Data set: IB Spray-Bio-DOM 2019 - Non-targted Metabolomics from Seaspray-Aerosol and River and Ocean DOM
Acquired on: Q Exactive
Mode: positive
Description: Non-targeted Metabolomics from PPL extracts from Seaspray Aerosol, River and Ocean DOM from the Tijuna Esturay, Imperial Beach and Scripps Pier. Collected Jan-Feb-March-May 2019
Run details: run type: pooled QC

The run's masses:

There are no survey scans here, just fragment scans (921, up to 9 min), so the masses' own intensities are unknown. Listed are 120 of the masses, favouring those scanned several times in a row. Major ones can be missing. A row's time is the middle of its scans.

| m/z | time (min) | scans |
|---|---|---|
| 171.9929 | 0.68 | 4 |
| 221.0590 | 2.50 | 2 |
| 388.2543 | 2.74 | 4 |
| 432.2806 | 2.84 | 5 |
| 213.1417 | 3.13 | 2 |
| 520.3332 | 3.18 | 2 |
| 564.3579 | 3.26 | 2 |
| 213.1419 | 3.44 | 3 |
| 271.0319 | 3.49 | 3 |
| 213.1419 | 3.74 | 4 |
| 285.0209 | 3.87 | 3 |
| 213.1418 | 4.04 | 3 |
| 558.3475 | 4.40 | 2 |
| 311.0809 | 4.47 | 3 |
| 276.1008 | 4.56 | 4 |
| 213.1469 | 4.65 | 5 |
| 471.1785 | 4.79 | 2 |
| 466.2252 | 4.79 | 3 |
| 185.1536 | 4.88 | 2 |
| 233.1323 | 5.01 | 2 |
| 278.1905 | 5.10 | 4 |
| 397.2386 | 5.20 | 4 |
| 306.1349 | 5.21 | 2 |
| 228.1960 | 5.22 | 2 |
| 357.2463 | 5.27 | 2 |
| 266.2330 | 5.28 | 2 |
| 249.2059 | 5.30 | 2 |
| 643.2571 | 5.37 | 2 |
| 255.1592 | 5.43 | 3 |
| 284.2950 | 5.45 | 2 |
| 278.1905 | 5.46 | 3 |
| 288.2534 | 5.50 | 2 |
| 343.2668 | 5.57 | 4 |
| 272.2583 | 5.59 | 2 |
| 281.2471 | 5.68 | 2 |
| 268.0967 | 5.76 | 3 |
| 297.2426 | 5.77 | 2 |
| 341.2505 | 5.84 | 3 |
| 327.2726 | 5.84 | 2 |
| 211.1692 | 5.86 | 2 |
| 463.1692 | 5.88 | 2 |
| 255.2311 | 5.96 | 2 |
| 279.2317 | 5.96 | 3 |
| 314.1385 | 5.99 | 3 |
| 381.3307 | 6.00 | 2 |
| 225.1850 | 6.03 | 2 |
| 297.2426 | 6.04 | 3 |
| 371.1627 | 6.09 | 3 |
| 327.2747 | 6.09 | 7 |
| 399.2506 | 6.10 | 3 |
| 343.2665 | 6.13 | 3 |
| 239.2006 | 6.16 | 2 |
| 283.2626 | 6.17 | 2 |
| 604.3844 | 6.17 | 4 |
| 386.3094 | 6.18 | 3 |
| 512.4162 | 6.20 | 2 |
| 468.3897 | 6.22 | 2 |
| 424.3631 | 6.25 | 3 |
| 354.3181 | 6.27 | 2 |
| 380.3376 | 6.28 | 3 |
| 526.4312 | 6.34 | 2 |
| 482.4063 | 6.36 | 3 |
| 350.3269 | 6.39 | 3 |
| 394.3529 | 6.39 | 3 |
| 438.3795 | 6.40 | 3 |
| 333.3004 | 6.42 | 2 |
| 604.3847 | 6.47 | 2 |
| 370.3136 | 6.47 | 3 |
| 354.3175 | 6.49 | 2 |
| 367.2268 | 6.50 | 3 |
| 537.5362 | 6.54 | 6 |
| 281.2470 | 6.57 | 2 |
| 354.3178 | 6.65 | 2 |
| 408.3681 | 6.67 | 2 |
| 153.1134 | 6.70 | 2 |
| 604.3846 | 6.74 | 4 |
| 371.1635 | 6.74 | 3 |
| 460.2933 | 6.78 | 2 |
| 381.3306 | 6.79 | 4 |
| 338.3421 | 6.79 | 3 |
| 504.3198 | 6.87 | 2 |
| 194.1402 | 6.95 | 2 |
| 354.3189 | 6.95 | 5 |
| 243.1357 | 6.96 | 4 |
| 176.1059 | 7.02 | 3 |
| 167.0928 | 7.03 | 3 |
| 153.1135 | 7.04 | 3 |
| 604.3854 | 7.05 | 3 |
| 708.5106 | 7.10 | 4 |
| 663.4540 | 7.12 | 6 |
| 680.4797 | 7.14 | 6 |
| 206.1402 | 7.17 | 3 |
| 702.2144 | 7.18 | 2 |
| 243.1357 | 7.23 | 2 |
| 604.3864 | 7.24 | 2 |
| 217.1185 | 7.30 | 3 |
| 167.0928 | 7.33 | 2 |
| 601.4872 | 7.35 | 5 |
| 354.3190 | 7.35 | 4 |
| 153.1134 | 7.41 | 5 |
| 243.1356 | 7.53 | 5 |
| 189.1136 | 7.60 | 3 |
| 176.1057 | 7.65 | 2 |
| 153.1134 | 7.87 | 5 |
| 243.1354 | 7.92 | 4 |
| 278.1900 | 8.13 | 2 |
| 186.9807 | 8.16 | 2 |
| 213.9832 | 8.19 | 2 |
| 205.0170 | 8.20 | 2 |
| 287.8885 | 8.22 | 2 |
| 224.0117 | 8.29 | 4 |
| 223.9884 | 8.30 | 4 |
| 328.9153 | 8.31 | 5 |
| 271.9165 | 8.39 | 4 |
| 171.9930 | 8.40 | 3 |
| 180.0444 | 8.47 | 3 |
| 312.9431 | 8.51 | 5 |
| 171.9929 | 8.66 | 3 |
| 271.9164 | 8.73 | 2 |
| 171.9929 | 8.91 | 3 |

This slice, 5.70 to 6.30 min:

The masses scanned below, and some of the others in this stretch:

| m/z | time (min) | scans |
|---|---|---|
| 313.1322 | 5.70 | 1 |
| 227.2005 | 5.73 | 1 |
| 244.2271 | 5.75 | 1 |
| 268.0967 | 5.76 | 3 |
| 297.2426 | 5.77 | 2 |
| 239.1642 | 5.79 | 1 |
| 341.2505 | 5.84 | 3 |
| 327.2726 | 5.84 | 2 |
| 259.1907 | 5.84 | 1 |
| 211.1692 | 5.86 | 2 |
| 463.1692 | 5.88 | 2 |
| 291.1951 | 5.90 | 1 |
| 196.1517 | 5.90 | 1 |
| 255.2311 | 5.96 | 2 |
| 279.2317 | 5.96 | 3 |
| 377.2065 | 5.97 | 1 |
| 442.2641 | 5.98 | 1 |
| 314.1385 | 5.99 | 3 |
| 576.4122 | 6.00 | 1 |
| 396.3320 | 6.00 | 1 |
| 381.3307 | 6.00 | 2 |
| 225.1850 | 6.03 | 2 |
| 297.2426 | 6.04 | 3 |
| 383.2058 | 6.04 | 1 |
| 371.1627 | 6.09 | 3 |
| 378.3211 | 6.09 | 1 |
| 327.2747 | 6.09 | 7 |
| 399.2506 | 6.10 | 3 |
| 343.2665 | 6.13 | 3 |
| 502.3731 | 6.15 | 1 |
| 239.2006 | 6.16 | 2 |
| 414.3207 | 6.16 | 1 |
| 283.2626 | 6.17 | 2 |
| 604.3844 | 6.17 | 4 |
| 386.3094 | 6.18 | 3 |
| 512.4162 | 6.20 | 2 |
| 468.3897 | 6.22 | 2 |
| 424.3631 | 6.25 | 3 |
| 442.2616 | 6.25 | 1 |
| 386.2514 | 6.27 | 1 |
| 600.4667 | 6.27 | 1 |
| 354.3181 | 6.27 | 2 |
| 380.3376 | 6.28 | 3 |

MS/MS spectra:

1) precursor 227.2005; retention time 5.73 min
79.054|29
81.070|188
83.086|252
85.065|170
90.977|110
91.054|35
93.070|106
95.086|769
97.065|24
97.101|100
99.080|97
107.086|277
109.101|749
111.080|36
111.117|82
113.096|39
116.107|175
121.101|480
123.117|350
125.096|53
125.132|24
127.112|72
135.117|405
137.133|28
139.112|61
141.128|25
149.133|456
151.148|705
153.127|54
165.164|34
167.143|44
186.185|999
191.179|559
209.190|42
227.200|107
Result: Composition C14H27O2+; not identified further.
Fragment ions: 81.070 C6H9+ | 83.086 C6H11+ | 85.065 C5H9O+ | 93.070 C7H9+ | 95.086 C7H11+ | 97.101 C7H13+ | 99.080 C6H11O+ | 107.086 C8H11+ | 109.101 C8H13+ | 111.117 C8H15+ | 121.101 C9H13+ | 123.117 C9H15+ | 125.096 C8H13O+ | 127.112 C8H15O+ | 139.112 C9H15O+ | 149.133 C11H17+ | 151.148 C11H19+ | 153.127 C10H17O+ | 167.143 C11H19O+ | 191.179 C14H23+ | 209.190 C14H25O+ | 227.200 precursor

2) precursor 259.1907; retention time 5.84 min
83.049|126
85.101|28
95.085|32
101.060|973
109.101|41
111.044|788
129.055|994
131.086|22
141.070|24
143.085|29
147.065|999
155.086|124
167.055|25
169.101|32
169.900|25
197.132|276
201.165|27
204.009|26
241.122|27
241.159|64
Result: [M+H]+ of C14H26O4; probably Mono(2-ethylhexyl) adipate, CCCCC(CC)COC(=O)CCCCC(=O)O or a near isomer.
Fragment ions: 83.049 C5H7O+ | 101.060 C5H9O2+ | 109.101 C8H13+ | 111.044 C6H7O2+ | 129.055 C6H9O3+ | 147.065 C6H11O4+
Ranked candidates for C14H26O4 [M+H]+: Mono(2-ethylhexyl) adipate, CCCCC(CC)COC(=O)CCCCC(=O)O (0.39) | Diisobutyl adipate, CC(C)COC(=O)CCCCC(=O)OCC(C)C (0.04) | other (0.57)

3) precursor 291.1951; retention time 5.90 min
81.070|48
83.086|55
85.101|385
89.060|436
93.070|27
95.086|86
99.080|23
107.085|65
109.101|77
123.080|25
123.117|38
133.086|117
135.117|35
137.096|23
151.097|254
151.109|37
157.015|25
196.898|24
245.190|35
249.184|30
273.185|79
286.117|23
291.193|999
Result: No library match. No formula scored well. Losses from the precursor: H2O to 273.185. Small ions: 137.096 C9H13O+, 135.117 C10H15+, 133.086 C6H13O3+, 123.117 C9H15+, 123.080 C8H11O+, 109.101 C8H13+, 107.085 C8H11+, 99.080 C6H11O+, 95.086 C7H11+, 93.070 C7H9+, 89.060 C4H9O2+, 85.101 C6H13+, 83.086 C6H11+, 81.070 C6H9+. Commonly read as 133.086 (polyethylene glycol unit), 89.060 (polyethylene glycol unit), though other structures fit.

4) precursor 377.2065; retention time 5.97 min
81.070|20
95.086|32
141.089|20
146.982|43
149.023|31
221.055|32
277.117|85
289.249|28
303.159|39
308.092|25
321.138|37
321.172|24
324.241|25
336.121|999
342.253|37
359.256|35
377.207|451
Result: C16H35NaO6P+; most likely C16H35O6P as [M+Na]+. No structure assigned. Much of the strong signal is not assigned to this ion.

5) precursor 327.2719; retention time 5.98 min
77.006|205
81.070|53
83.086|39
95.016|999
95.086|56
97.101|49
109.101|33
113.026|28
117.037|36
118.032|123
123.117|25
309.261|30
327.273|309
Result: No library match. No formula scored well. Small ions: 95.086 C7H11+, 81.070 C6H9+.

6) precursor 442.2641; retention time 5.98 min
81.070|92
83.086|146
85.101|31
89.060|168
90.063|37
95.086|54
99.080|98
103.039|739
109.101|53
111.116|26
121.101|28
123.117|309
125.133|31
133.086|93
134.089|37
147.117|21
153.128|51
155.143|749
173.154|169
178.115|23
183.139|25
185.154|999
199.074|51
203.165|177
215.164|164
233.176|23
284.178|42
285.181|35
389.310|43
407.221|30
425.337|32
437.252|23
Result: C19H40NO10+; most likely C19H36O10 as [M+NH4]+. No structure assigned.
Fragment ions: 81.070 C6H9+ | 83.086 C6H11+ | 89.060 C4H9O2+ | 95.086 C7H11+ | 99.080 C6H11O+ | 103.039 C4H7O3+ | 109.101 C8H13+ | 123.117 C9H15+ | 133.086 C6H13O3+ | 153.128 C10H17O+ | 155.143 C10H19O+ | 173.154 C10H21O2+ | 185.154 C11H21O2+ | 203.165 C11H23O3+ | 215.164 C12H23O3+

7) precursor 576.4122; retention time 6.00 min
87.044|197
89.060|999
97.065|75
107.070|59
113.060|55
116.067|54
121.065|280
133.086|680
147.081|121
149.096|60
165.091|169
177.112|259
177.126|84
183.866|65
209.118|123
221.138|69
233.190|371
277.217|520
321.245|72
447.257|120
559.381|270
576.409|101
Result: [M+NH4]+ of C30H54O9; best candidate, uncertain: Anapoe-X-114, CC(C)(C)CC(C)(C)c1ccc(OCCOCCOCCOCCOCCOCCOCCOCCO)cc1.
Fragment ions: 87.044 C4H7O2+ | 89.060 C4H9O2+ | 97.065 C6H9O+ | 107.070 C4H11O3+ | 113.060 C6H9O2+ | 121.065 C8H9O+ | 133.086 C6H13O3+ | 147.081 C10H11O+ | 149.096 C10H13O+ | 165.091 C10H13O2+ | 177.112 C8H17O4+ | 209.118 C12H17O3+ | 221.138 C10H21O5+ | 233.190 C16H25O+ | 277.217 C18H29O2+ | 576.409 precursor
Ranked candidates for C30H54O9 [M+NH4]+: Anapoe-X-114, CC(C)(C)CC(C)(C)c1ccc(OCCOCCOCCOCCOCCOCCOCCOCCO)cc1 (0.52) | CCCCCCCCc1ccc(OCCOCCOCCOCCOCCOCCOCCOCCO)cc1 (0.11) | other (0.37)

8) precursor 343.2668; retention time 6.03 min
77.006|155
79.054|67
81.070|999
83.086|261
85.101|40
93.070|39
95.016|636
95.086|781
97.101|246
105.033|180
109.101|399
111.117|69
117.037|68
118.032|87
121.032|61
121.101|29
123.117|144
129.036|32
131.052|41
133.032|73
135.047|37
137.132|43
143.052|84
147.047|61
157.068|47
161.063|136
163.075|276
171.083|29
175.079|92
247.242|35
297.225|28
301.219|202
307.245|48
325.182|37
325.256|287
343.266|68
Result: C20H39O2S+; most likely C20H38O2S as [M+H]+. No structure assigned.
Fragment ions: 77.006 C2H5OS+ | 79.054 C6H7+ | 81.070 C6H9+ | 83.086 C6H11+ | 95.016 C2H7O2S+ | 95.086 C7H11+ | 97.101 C7H13+ | 109.101 C8H13+ | 111.117 C8H15+ | 117.037 C5H9OS+ | 121.032 C4H9O2S+ | 123.117 C9H15+ | 131.052 C6H11OS+ | 133.032 C5H9O2S+ | 137.132 C10H17+ | 143.052 C7H11OS+ | 147.047 C6H11O2S+ | 157.068 C8H13OS+ | 161.063 C7H13O2S+ | 175.079 C8H15O2S+ | 301.219 C17H33O2S+ | 307.245 C20H35S+ | 325.256 C20H37OS+ | 343.266 precursor

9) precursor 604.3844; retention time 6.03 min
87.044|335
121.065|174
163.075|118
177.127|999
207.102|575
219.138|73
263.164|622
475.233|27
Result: Likely Cc1cc(CCC(=O)OCCOCCOCCOC(=O)CCc2cc(C)c(O)c(C(C)(C)C)c2)cc(C(C)(C)C)c1O (C34H50O8, [M+NH4]+). Likely class: Benzene and substituted derivatives.
Fragment ions: 87.044 C4H7O2+ | 121.065 C8H9O+ | 163.075 C10H11O2+ | 177.127 C12H17O+ (piece *Cc1cc(C)c(O)c(C(C)(C)C)c1) | 207.102 C12H15O3+ | 219.138 C14H19O2+ (piece *C(=O)CCc1cc(C)c(O)c(C(C)(C)C)c1) | 263.164 C16H23O3+ (piece *CCOC(=O)CCc1cc(C)c(O)c(C(C)(C)C)c1)
Ranked candidates for C34H50O8 [M+NH4]+: Cc1cc(CCC(=O)OCCOCCOCCOC(=O)CCc2cc(C)c(O)c(C(C)(C)C)c2)cc(C(C)(C)C)c1O (0.85) | other (0.15)

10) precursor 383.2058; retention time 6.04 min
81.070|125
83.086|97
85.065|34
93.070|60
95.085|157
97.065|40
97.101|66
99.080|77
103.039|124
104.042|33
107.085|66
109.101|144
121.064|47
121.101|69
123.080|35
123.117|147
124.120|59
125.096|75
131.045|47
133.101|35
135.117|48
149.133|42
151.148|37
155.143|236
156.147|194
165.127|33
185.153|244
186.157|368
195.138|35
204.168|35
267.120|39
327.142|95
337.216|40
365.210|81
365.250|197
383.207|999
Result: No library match. No formula scored well. Losses from the precursor: C4H8 to 327.142. Small ions: 155.143 C10H19O+, 151.148 C11H19+, 149.133 C11H17+, 135.117 C10H15+, 133.101 C10H13+, 125.096 C8H13O+, 123.117 C9H15+, 123.080 C8H11O+, 121.101 C9H13+, 121.064 C8H9O+, 109.101 C8H13+, 107.085 C8H11+, 103.039 C4H7O3+, 99.080 C6H11O+, 97.101 C7H13+, 97.065 C6H9O+, 95.085 C7H11+, 93.070 C7H9+, 85.065 C5H9O+, 83.086 C6H11+, 81.070 C6H9+.

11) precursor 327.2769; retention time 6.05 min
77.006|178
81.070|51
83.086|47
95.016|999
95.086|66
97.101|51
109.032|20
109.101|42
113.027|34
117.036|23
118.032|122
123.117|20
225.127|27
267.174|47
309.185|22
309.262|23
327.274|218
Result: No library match. No formula scored well. Small ions: 97.101 C7H13+, 95.086 C7H11+, 81.070 C6H9+.

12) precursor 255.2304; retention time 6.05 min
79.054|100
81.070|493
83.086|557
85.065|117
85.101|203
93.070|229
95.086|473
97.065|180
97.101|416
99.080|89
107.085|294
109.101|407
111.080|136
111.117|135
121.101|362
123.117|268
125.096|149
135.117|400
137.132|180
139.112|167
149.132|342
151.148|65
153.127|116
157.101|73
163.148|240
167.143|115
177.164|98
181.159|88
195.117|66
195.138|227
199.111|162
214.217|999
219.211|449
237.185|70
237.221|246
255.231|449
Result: Composition C16H31O2+; not identified further. Likely class: Fatty Acyls.
Fragment ions: 79.054 C6H7+ | 81.070 C6H9+ | 83.086 C6H11+ | 85.065 C5H9O+ | 85.101 C6H13+ | 93.070 C7H9+ | 95.086 C7H11+ | 97.065 C6H9O+ | 97.101 C7H13+ | 99.080 C6H11O+ | 107.085 C8H11+ | 109.101 C8H13+ | 111.080 C7H11O+ | 111.117 C8H15+ | 121.101 C9H13+ | 123.117 C9H15+ | 125.096 C8H13O+ | 135.117 C10H15+ | 137.132 C10H17+ | 139.112 C9H15O+ | 151.148 C11H19+ | 153.127 C10H17O+ | 167.143 C11H19O+ | 177.164 C13H21+ | 181.159 C12H21O+ | 219.211 C16H27+ | 237.221 C16H29O+ | 255.231 precursor

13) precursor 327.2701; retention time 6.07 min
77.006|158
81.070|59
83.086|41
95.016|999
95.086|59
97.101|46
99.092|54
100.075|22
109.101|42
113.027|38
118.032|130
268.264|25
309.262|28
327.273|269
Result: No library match. No formula scored well. Small ions: 99.092 C5H11N2+, 95.086 C7H11+, 81.070 C6H9+.

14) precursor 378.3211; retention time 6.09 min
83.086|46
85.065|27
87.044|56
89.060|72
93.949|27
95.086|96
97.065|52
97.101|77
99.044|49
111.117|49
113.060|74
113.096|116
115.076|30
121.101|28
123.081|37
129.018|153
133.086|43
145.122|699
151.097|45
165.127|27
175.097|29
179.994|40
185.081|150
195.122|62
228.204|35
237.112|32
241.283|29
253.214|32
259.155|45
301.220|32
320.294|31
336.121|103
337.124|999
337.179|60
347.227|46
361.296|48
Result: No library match. No formula scored well. Small ions: 145.122 C8H17O2+, 129.018 C5H5O4+, 113.096 C7H13O+, 113.060 C6H9O2+, 97.101 C7H13+, 97.065 C6H9O+, 95.086 C7H11+, 89.060 C4H9O2+, 87.044 C4H7O2+.

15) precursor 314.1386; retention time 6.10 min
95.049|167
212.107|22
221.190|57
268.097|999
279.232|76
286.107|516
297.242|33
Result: Likely Coumarin 314, CCOC(=O)c1cc2cc3c4c(c2oc1=O)CCCN4CCC3 (C18H19NO4, [M+H]+). Likely class: Coumarins and derivatives.
Fragment ions: 95.049 C6H7O+ | 268.097 C16H14NO3+ | 286.107 C16H16NO4+
Ranked candidates for C18H19NO4 [M+H]+: Coumarin 314, CCOC(=O)c1cc2cc3c4c(c2oc1=O)CCCN4CCC3 (0.88) | other (0.12)

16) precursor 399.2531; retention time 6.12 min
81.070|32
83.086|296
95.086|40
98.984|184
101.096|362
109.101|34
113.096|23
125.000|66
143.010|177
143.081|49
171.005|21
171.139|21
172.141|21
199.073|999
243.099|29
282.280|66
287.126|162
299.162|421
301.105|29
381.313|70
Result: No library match. No formula scored well. Small ions: 101.096 C6H13O+, 83.086 C6H11+.

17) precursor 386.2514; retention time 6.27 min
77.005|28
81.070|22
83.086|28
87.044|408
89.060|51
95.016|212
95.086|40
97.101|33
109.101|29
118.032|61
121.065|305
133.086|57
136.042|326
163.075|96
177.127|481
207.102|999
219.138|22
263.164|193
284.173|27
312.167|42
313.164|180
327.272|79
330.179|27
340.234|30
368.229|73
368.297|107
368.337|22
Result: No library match. No formula scored well. Small ions: 133.086 C6H13O3+, 121.065 C8H9O+, 89.060 C4H9O2+, 87.044 C4H7O2+.

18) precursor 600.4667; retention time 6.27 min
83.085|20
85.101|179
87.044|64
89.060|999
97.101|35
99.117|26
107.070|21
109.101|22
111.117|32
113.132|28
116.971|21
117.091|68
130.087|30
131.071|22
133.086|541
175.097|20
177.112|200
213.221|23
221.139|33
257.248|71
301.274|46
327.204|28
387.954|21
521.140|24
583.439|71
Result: Tentatively CCCCCCCCCCOCC(C)OCC(C)OCCOCCOCCOCCOCCOCCOCCO or a related isomer (C30H62O10, [M+NH4]+). Likely class: Organooxygen compounds.
Fragment ions: 85.101 C6H13+ | 87.044 C4H7O2+ | 89.060 C4H9O2+ | 117.091 C6H13O2+ | 133.086 C6H13O3+ | 177.112 C8H17O4+ | 257.248 C16H33O2+ | 301.274 C18H37O3+

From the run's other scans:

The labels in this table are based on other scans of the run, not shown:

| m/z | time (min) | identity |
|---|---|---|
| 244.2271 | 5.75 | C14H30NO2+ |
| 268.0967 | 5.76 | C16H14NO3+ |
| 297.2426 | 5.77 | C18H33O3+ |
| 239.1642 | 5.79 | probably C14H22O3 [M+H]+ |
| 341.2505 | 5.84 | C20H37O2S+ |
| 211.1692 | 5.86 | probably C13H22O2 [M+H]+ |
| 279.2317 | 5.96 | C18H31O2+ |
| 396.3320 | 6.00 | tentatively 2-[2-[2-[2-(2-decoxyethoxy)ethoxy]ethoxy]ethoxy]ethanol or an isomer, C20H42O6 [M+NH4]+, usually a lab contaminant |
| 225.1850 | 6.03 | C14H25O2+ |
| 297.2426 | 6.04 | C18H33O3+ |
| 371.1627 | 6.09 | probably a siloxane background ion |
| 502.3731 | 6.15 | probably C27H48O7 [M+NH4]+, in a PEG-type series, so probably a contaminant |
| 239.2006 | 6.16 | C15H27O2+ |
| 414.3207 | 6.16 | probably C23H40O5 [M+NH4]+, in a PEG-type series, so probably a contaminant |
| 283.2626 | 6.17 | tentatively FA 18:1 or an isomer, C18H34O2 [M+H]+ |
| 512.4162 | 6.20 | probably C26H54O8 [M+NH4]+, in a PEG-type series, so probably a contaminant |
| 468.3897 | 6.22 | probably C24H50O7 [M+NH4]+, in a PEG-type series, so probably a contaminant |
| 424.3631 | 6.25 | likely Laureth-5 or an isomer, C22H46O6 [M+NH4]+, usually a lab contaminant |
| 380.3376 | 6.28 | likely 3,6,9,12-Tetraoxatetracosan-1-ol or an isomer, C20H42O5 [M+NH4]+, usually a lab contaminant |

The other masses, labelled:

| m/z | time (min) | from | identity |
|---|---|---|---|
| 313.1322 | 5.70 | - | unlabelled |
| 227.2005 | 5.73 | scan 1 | C14H27O2+ |
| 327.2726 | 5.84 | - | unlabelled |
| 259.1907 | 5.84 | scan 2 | likely Mono(2-ethylhexyl) adipate or an isomer, C14H26O4 [M+H]+, usually a lab contaminant |
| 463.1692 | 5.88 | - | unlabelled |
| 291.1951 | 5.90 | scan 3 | unlabelled |
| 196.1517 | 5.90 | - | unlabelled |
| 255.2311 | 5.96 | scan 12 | C16H31O2+ |
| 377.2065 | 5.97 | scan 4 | probably C16H35O6P [M+Na]+ (the spectrum may be mixed) |
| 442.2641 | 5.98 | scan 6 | probably C19H36O10 [M+NH4]+ |
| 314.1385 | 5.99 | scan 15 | likely Coumarin 314, C18H19NO4 [M+H]+, usually a lab contaminant |
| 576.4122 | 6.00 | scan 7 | tentatively Anapoe-X-114, C30H54O9 [M+NH4]+, usually a lab contaminant |
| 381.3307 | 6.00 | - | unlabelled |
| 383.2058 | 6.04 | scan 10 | unlabelled |
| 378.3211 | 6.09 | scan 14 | unlabelled |
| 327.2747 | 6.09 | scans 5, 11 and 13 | unlabelled |
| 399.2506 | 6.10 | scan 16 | unlabelled |
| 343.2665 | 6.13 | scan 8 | probably C20H38O2S [M+H]+ |
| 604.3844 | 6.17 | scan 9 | likely Cc1cc(CCC(=O)OCCOCCOCCOC(=O)CCc2cc(C)c(O)c(C(C)(C)C)c2)cc(C(C)(C)C)c1O, C34H50O8 [M+NH4]+, usually a lab contaminant |
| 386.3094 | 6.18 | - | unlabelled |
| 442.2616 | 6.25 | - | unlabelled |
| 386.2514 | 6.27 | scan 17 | unlabelled |
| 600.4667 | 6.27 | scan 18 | tentatively CCCCCCCCCCOCC(C)OCC(C)OCCOCCOCCOCCOCCOCCOCCO or an isomer, C30H62O10 [M+NH4]+, usually a lab contaminant |
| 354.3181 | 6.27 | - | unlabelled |